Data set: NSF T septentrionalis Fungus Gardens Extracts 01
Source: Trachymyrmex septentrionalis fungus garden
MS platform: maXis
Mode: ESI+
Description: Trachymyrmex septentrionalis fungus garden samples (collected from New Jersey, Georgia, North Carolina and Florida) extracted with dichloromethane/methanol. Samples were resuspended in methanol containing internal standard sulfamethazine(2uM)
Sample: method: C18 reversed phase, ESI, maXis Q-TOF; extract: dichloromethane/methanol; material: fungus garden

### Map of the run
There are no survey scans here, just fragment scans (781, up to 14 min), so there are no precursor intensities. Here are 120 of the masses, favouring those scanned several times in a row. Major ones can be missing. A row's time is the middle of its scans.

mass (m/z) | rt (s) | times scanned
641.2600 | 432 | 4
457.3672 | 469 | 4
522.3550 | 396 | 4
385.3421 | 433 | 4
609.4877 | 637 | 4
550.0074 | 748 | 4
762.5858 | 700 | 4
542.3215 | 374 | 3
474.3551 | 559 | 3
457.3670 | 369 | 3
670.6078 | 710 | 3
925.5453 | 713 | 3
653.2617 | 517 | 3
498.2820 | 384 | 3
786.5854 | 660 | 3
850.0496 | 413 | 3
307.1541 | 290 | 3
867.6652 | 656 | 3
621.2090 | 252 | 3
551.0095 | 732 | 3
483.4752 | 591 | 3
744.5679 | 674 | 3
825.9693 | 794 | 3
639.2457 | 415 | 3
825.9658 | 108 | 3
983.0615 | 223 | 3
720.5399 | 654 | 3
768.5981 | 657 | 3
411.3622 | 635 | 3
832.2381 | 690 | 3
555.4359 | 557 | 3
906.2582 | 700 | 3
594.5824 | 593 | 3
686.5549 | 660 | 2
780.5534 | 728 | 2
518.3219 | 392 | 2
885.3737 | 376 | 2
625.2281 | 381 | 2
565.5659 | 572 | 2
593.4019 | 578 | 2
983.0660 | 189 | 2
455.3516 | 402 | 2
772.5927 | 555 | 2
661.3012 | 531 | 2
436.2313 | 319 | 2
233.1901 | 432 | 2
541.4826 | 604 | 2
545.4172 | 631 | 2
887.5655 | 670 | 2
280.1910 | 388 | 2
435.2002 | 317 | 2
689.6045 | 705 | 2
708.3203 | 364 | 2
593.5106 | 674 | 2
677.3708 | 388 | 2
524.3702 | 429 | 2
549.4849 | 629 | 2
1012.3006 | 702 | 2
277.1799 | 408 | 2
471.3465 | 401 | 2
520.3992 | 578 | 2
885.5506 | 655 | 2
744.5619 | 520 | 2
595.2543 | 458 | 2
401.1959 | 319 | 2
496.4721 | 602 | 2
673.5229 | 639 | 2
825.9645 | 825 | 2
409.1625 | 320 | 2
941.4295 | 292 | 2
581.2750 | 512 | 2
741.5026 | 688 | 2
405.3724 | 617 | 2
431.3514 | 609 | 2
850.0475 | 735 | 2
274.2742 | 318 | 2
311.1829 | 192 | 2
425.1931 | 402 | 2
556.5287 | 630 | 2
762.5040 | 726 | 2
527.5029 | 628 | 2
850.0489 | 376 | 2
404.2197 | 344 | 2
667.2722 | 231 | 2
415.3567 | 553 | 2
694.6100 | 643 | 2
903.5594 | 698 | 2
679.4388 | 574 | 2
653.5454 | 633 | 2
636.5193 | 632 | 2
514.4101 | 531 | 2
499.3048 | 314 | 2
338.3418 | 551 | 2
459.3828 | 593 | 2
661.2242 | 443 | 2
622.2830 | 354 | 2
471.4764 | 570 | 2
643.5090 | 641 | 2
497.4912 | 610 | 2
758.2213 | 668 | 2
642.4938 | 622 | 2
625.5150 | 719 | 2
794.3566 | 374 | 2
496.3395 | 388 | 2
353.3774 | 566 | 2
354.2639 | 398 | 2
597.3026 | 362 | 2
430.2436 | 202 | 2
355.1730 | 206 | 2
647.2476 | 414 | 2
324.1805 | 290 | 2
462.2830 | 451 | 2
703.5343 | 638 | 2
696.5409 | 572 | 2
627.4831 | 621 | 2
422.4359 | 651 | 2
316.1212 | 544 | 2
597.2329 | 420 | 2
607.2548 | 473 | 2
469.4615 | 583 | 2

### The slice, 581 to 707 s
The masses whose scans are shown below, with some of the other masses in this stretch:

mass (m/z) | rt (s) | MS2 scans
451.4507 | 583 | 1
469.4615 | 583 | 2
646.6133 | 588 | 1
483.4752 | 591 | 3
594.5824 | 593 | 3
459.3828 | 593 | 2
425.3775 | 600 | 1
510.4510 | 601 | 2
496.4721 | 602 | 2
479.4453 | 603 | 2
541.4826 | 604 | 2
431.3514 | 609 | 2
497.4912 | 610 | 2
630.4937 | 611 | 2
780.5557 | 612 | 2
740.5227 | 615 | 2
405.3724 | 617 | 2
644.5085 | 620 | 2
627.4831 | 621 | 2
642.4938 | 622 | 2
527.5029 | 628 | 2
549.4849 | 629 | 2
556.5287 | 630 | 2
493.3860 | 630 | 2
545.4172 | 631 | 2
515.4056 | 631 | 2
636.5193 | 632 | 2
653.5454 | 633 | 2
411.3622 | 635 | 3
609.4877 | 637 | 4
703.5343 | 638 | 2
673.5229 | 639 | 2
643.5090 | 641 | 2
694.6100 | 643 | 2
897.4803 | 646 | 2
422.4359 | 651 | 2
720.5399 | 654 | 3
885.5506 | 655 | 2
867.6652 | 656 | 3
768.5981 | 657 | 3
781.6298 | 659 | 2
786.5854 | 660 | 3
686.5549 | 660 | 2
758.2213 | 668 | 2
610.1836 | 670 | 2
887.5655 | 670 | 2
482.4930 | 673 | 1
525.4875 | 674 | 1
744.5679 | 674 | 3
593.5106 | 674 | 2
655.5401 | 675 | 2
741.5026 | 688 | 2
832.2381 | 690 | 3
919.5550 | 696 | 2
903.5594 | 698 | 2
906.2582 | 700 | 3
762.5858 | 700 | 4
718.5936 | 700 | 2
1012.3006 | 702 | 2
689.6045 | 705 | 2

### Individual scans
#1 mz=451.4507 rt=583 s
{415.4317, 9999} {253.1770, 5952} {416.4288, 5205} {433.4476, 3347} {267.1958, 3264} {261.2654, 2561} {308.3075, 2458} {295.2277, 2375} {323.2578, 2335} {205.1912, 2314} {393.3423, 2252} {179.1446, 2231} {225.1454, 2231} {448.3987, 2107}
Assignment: Tentative composition C30H59O2+. Much of the strong signal is not assigned to this ion.

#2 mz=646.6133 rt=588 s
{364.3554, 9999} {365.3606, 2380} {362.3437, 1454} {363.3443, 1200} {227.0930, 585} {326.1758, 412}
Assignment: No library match. Formula candidates: C42H80NO3+ 0.38.

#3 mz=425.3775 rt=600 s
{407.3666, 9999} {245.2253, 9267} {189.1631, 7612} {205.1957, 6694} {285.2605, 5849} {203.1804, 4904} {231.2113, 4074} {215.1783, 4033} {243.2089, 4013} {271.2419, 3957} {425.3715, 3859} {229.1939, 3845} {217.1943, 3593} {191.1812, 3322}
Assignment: Ion formula C30H49O+; adduct and structure open. Confidence 1.00.

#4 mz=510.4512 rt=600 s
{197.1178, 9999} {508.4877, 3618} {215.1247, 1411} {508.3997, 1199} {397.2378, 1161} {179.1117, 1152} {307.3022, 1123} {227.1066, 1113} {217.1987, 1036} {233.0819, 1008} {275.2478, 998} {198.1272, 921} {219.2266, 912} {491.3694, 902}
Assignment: Tentative composition C31H60NO4+.

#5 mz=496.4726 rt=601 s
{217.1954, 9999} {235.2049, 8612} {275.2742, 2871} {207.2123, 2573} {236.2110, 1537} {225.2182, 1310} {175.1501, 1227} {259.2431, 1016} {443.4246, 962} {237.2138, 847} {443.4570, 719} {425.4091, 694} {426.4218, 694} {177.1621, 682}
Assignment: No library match. Formula candidates: C31H62NO3+ 0.51. If right, neutral C31H61NO3, [M+H]+. Under C31H62NO3+: assigned ions: 443.4246 C31H55O+, 235.2049 C16H27O+, 217.1954 C16H25+.

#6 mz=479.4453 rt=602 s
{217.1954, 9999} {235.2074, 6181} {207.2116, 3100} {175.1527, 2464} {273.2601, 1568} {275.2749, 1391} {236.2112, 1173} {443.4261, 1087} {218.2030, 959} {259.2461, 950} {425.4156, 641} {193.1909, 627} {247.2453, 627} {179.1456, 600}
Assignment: Tentative composition C31H59O3+. This ion alone may not settle the call.

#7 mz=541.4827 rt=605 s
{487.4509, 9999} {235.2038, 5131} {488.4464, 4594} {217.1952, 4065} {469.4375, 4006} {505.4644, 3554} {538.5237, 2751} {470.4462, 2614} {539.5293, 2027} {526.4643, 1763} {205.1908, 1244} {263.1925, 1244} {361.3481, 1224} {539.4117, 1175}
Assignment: Tentative composition C33H65O5+. This scan alone may not settle the call.

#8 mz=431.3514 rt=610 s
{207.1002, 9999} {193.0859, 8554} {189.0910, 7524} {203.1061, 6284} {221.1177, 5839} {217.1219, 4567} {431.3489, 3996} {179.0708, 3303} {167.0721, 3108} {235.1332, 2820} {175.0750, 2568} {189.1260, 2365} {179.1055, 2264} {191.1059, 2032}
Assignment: Ion formula C28H47O3+; adduct and structure open. Confidence 0.99.

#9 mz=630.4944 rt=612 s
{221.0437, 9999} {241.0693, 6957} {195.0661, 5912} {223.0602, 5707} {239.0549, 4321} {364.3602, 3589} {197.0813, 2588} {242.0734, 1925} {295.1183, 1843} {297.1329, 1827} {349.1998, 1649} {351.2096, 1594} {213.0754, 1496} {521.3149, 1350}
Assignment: Tentative composition C35H68NO8+. This scan alone may not settle the call. Confidence 0.85.

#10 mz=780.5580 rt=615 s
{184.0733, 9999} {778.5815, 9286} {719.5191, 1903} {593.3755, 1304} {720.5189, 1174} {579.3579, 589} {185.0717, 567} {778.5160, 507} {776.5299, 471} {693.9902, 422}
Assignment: Tentative composition C44H79NO8P+.

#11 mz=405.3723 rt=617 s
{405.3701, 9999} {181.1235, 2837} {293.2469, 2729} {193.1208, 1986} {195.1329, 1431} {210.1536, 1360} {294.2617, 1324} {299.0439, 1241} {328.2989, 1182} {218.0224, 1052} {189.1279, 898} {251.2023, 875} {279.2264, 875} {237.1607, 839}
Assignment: Tentative composition C27H49O2+. This scan alone may not settle the call.

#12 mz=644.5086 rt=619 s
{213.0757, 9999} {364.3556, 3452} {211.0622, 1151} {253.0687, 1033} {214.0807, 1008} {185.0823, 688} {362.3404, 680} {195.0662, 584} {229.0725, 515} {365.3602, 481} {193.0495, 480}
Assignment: Tentatively the lipid HexCer 30:1;O2 (C36H69NO8, [M+H]+). Confidence 0.67.

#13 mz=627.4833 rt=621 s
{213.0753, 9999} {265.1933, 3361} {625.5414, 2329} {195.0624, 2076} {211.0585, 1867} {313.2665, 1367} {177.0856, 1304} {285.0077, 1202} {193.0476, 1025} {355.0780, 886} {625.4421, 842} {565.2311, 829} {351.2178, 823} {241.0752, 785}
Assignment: Tentative composition C36H67O8+. This ion alone may not settle the call.

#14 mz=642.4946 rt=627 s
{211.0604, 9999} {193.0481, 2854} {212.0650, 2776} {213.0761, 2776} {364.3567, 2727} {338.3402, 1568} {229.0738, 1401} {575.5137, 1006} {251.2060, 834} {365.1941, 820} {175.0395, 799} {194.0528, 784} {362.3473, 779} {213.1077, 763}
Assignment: Tentative composition C36H68NO8+. This ion alone may not settle the call. Confidence 0.68.

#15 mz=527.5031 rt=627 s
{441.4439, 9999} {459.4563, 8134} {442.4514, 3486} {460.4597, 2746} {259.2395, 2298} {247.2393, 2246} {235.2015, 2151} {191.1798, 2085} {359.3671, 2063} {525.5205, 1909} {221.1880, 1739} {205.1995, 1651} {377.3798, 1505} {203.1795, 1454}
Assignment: Tentative composition C33H67O4+.

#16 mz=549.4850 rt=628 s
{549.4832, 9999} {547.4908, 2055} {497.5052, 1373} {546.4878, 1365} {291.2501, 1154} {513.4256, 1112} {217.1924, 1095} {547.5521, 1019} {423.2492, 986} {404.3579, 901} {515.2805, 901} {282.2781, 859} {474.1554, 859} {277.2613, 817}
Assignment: Tentative composition C33H66NaO4+. This ion alone may not settle the call.

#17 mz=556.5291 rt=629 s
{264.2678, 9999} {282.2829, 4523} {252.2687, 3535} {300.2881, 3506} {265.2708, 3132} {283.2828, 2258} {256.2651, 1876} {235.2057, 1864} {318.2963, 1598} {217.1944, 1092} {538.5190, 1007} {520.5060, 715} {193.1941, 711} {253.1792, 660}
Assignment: Tentatively the lipid Cer 34:0;O3 (C34H69NO4, [M+H]+). Confidence 0.56.

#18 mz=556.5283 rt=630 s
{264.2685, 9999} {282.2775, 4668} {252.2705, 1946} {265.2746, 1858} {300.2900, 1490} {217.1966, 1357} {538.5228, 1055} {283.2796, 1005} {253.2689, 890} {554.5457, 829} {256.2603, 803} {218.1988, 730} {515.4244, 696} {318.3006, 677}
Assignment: Probably Cer 34:0;O3, C34H69NO4, as [M+H]+. This scan alone may not settle the call. Confidence 0.77.

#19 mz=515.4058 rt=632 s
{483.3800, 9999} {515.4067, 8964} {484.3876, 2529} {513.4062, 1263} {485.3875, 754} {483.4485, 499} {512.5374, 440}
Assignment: [M+Na]+ of C31H56O4; best candidate, uncertain: COC(C)(C)CCCC(C)(O)C1CCC2(C)C1C(O)CC1C3(C)CCC(O)C(C)(C)C3CCC12C. This scan alone may not settle the call. Confidence 0.61.
Chance of each structure for C31H56O4 [M+Na]+: COC(C)(C)CCCC(C)(O)C1CCC2(C)C1C(O)CC1C3(C)CCC(O)C(C)(C)C3CCC12C, p=0.61; none of these, p=0.39

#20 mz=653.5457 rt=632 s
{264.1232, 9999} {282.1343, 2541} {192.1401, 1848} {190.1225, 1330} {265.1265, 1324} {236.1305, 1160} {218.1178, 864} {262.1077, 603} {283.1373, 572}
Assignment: Tentative composition C38H73N2O6+. This ion alone may not settle the call. Confidence 0.72.

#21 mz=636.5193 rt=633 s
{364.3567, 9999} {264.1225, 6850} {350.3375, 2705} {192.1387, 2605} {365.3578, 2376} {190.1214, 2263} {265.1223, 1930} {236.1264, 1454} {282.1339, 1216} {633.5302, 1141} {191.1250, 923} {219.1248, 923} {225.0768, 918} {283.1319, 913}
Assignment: Tentative composition C38H70NO6+. This scan alone may not settle the call. Confidence 0.76.

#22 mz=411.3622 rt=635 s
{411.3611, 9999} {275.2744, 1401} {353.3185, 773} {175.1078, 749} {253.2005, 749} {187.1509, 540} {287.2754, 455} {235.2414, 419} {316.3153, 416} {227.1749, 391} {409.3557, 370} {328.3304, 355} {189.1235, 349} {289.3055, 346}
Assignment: Tentative composition C29H47O+.

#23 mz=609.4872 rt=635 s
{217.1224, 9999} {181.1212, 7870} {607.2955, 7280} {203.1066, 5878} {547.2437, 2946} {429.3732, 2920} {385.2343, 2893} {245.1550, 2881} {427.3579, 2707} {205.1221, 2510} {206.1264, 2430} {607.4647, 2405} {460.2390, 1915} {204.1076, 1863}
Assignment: Tentative composition C40H65O4+.

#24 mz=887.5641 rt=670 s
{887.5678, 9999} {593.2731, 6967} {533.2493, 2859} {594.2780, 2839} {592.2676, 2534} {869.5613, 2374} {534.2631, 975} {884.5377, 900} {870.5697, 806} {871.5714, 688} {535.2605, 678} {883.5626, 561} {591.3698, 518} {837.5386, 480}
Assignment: C55H75N4O6+; most likely C55H74N4O6 as [M+H]+. No structure assigned. Confidence 0.93. Likely class: Tetrapyrroles and derivatives.

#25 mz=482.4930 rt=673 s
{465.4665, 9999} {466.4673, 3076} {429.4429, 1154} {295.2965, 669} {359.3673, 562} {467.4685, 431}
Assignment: C31H64NO2+; most likely C31H60O2 as [M+NH4]+. No structure assigned. Confidence 0.92.

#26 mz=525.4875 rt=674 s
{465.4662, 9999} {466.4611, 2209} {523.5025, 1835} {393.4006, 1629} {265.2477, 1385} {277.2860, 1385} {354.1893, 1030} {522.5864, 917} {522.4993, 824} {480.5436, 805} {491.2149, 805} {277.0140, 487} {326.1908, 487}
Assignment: Tentative composition C33H65O4+. Confidence 0.87. Likely class: Fatty Acyls.

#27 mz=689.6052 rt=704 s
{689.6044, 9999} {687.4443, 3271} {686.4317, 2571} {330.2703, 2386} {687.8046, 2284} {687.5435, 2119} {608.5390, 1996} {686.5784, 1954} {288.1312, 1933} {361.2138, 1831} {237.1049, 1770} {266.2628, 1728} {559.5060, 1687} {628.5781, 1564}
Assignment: Tentative composition C42H82NaO5+. This ion alone may not settle the call.

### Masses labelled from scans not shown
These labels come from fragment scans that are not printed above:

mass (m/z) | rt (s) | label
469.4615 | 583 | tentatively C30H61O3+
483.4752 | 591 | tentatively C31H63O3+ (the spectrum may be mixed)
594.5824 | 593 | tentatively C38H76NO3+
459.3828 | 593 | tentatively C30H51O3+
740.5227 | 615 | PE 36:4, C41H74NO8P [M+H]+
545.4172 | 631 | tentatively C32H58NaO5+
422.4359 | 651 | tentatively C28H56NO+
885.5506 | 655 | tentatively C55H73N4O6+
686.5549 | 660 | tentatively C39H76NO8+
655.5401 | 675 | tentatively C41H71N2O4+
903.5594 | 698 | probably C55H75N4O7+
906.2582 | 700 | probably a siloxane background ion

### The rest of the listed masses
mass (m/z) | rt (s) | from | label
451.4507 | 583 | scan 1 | tentatively C30H59O2+ (the spectrum may be mixed)
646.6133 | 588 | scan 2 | unknown
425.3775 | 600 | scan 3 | C30H49O+
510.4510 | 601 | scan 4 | tentatively C31H60NO4+
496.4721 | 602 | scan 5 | unknown
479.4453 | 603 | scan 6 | tentatively C31H59O3+
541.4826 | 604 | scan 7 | tentatively C33H65O5+
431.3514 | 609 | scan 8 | C28H47O3+
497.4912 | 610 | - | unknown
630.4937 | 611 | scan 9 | tentatively C35H68NO8+
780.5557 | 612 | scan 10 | tentatively C44H79NO8P+
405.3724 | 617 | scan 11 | tentatively C27H49O2+
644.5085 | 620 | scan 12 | tentatively HexCer 30:1;O2, C36H69NO8 [M+H]+
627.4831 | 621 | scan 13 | tentatively C36H67O8+
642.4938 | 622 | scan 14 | tentatively C36H68NO8+
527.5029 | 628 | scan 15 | tentatively C33H67O4+
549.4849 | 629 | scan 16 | tentatively C33H66NaO4+
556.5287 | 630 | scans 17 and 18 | likely Cer 34:0;O3, C34H69NO4 [M+H]+
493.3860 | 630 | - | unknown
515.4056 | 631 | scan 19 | tentatively COC(C)(C)CCCC(C)(O)C1CCC2(C)C1C(O)CC1C3(C)CCC(O)C(C)(C)C3CCC12C, C31H56O4 [M+Na]+
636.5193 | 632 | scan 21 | tentatively C38H70NO6+
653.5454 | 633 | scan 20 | tentatively C38H73N2O6+
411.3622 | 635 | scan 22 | tentatively C29H47O+
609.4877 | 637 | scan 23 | tentatively C40H65O4+
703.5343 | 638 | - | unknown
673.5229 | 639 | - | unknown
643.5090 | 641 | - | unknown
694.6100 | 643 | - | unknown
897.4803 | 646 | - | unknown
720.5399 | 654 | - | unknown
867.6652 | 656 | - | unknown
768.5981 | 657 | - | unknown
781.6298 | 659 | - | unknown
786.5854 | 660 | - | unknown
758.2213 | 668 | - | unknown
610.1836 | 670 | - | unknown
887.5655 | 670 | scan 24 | probably C55H74N4O6 [M+H]+
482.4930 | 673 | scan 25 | probably C31H60O2 [M+NH4]+
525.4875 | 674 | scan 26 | tentatively C33H65O4+
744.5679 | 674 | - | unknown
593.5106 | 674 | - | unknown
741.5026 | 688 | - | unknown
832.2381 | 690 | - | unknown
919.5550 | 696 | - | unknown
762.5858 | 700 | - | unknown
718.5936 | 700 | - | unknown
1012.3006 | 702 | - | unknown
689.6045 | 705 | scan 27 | tentatively C42H82NaO5+